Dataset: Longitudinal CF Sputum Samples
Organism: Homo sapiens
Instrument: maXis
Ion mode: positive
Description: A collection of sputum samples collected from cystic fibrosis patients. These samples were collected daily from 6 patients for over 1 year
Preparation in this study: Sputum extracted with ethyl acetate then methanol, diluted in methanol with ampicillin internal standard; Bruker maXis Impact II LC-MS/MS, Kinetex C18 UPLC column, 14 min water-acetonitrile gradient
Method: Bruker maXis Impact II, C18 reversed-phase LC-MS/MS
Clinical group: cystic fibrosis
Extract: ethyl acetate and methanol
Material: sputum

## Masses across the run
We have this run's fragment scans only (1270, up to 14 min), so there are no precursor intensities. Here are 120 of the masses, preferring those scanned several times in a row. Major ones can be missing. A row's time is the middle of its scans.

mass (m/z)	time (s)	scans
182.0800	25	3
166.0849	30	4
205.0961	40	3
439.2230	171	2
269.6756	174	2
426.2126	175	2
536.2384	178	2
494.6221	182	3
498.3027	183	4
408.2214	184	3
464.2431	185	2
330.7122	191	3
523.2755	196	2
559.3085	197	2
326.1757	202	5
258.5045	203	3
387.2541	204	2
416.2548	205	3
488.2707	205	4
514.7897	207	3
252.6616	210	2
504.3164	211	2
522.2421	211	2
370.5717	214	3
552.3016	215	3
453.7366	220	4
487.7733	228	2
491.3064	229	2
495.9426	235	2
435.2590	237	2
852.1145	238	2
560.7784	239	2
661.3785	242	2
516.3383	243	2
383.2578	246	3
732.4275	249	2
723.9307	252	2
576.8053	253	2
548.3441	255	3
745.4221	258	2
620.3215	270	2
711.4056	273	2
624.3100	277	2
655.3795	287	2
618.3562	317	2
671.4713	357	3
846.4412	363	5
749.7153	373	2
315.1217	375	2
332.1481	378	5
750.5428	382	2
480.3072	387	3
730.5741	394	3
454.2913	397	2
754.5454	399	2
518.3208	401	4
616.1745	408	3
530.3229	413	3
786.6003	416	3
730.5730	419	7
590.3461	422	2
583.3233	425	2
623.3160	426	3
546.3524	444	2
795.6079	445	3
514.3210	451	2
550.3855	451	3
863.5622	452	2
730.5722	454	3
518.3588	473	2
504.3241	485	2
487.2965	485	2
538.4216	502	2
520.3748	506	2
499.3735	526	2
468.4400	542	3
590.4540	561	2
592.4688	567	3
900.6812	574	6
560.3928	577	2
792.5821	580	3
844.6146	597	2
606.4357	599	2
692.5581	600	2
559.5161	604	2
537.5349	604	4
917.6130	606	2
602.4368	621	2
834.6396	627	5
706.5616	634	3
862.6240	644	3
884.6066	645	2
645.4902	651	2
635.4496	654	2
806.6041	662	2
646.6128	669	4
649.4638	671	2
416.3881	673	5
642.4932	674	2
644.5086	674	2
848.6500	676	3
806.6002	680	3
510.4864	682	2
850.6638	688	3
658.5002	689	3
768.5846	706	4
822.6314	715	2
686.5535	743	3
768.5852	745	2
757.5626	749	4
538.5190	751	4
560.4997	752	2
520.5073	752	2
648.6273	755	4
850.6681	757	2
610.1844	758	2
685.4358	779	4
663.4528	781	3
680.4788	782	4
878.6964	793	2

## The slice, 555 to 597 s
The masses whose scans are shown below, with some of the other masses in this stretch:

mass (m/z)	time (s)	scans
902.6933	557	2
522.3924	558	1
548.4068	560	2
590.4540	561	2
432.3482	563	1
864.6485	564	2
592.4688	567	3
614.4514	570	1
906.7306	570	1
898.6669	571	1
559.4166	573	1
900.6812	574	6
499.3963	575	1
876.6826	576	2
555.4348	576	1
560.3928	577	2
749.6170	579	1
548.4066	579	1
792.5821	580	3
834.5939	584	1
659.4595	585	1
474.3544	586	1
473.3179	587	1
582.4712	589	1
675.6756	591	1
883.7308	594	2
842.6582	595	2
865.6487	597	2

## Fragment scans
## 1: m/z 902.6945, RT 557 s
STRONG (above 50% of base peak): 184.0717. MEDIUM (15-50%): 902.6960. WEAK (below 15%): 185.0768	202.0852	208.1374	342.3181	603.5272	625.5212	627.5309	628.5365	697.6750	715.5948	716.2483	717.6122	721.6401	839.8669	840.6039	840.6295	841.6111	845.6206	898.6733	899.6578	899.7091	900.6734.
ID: Tentative composition C54H97NO7P+. (p = 0.67).
Peak assignments:
627.5309 C41H71O4+
628.5365 C37H75NO4P+
902.6960 C54H97NO7P+ precursor

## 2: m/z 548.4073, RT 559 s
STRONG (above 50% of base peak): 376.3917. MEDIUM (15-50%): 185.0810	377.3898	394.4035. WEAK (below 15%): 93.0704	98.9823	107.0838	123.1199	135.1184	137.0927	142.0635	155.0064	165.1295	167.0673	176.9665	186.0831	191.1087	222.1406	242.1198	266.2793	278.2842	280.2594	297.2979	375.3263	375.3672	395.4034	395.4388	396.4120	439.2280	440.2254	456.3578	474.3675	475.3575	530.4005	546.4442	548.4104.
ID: Likely the lipid LPE O-24:2 (C29H58NO6P, [M+H]+). (p = 0.75).
Peak assignments:
142.0635 C10H8N+
376.3917 C26H50N+
394.4035 C26H52NO+
456.3578 C26H51NO3P+ (C3H8O3 lost)
474.3675 C26H53NO4P+ (C3H6O2 lost)

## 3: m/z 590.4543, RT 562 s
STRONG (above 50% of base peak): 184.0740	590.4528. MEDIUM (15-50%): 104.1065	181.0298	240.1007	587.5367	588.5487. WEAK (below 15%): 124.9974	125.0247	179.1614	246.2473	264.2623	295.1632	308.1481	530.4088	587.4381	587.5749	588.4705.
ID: Tentative composition C32H65NO6P+. A better scan would help confirm this.

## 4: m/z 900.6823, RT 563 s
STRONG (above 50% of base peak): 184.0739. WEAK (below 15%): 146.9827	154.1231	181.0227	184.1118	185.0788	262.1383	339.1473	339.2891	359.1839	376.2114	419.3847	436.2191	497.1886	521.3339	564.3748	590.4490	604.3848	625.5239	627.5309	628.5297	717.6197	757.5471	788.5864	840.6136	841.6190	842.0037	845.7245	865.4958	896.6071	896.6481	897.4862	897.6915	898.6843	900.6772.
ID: Tentative composition C54H95NO7P+. (p = 0.58).
Peak assignments:
627.5309 C41H71O4+
900.6772 C54H95NO7P+ precursor

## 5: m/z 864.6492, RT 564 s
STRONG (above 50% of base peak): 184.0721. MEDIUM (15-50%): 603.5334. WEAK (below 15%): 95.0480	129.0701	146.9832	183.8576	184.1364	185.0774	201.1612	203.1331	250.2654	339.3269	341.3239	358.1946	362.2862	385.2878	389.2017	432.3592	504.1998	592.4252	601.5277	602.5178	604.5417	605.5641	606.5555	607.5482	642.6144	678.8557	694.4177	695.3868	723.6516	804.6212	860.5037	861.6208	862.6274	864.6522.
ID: Likely the lipid PC 42:5 (C50H90NO8P, [M+H]+). A better scan would help confirm this. (p = 0.72).
Peak assignments:
95.0480 C6H7O+
146.9832 C4H4O4P+
358.1946 C14H33NO7P+
385.2878 C29H37+
601.5277 C36H74O4P+
605.5641 C43H73O+
864.6522 C50H91NO8P+ precursor

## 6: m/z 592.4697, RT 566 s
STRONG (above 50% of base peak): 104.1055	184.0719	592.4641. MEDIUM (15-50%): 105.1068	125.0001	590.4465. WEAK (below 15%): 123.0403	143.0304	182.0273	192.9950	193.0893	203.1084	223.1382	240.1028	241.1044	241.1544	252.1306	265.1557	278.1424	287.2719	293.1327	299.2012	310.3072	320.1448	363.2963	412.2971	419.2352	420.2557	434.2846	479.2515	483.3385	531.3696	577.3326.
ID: Likely the lipid LPC O-24:1 (C32H66NO6P, [M+H]+). (p = 0.75).
Peak assignments:
104.1055 C5H14NO+
241.1544 C10H26O4P+
287.2719 C21H35+
310.3072 C20H40NO+
592.4641 C32H67NO6P+ precursor

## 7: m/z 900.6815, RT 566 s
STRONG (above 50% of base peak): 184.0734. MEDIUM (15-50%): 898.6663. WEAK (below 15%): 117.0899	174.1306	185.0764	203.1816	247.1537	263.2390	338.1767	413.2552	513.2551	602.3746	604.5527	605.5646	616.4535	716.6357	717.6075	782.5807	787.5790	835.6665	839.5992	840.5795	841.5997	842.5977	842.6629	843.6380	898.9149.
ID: Tentative composition C54H95NO7P+. A better scan would help confirm this. (p = 0.73).
Peak assignments:
117.0899 C6H13O2+
842.5977 C50H85NO7P+ (C4H10 lost)

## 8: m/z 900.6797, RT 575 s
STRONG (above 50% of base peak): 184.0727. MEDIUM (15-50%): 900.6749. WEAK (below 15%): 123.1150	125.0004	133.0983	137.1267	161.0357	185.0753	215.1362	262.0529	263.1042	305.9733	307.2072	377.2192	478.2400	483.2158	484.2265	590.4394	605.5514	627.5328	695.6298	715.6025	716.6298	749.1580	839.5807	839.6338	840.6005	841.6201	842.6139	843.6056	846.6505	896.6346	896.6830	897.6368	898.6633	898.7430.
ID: Tentative composition C54H95NO7P+. (p = 0.75). Class: Glycerophospholipids.
Peak assignments:
263.1042 C18H15O2+
900.6749 C54H95NO7P+ precursor

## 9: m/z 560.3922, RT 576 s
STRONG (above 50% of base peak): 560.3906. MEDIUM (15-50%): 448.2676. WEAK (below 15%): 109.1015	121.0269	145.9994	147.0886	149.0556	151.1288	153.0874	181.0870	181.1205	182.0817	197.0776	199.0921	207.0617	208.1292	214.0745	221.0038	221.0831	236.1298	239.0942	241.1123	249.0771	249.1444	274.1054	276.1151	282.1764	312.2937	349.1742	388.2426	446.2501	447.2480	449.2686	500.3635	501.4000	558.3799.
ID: Tentative composition C31H55NNaO6+. A better scan would help confirm this.

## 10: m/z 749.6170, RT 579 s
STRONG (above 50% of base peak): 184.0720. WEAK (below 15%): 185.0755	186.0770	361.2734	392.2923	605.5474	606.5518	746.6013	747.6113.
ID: Formula candidates: C41H86N2O7P+ 0.16.

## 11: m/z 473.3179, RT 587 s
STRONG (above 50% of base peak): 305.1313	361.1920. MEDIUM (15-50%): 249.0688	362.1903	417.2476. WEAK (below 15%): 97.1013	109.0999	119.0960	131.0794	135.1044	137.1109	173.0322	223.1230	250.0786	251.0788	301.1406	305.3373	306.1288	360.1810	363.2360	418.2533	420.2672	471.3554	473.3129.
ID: Tentative composition C29H46O3P+. A better scan would help confirm this.

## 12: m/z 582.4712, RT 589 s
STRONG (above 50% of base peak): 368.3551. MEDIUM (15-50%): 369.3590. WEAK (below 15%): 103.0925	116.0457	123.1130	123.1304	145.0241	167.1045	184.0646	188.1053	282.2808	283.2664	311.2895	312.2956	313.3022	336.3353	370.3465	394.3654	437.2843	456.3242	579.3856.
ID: Ion formula C34H64NO6+; adduct and structure open. A better scan would help confirm this.

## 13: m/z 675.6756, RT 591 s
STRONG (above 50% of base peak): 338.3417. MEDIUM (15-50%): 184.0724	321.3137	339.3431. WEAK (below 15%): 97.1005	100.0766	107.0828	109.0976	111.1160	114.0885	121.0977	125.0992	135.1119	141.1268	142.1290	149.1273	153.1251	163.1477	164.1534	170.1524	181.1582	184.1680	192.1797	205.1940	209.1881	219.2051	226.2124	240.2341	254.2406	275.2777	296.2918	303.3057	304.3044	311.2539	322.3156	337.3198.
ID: Tentative composition C44H87N2O2+. A better scan would help confirm this.

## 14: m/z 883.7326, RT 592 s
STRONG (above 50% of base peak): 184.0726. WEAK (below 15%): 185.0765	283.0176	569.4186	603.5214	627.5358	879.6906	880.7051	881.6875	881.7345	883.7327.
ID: Tentatively the lipid PC O-44:3 (C52H100NO7P, [M+H]+). What was isolated is the M+1 isotope of that ion. (p = 0.59)

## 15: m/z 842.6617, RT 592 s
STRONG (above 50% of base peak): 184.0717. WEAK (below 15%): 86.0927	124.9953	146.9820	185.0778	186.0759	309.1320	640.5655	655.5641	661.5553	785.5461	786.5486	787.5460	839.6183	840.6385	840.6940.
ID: C48H93NO8P+; most likely C48H92NO8P as [M+H]+. No structure assigned. (p = 0.98) Class: Glycerophospholipids.

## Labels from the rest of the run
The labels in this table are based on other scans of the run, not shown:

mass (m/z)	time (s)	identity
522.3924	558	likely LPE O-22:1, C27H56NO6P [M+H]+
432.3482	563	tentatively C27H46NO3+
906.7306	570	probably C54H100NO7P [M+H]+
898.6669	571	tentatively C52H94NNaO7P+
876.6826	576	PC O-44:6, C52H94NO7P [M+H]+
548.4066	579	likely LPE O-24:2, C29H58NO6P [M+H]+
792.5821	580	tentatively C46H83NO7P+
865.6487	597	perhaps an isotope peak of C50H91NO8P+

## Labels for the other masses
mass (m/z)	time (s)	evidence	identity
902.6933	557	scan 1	tentatively C54H97NO7P+
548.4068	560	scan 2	likely LPE O-24:2, C29H58NO6P [M+H]+
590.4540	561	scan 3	tentatively C32H65NO6P+
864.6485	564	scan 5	likely PC 42:5, C50H90NO8P [M+H]+
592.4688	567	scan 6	likely LPC O-24:1, C32H66NO6P [M+H]+
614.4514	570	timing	probably [M+Na]+ of the molecule that gives 592.4688 (likely LPC O-24:1)
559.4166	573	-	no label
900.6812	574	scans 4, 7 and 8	tentatively C54H95NO7P+
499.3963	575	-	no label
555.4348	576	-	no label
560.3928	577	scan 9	tentatively C31H55NNaO6+
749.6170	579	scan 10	no label
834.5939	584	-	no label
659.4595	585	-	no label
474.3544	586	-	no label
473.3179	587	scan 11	tentatively C29H46O3P+
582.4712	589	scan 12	probably C34H64NO6+
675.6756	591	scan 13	tentatively C44H87N2O2+
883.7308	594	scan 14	perhaps an isotope peak of C52H101NO7P+
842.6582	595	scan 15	probably C48H92NO8P [M+H]+

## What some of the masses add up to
- At 567 s, 2 masses probably come from one molecule, likely LPC O-24:1 (C32H66NO6P): 592.4688 [M+H]+ and 614.4514 [M+Na]+.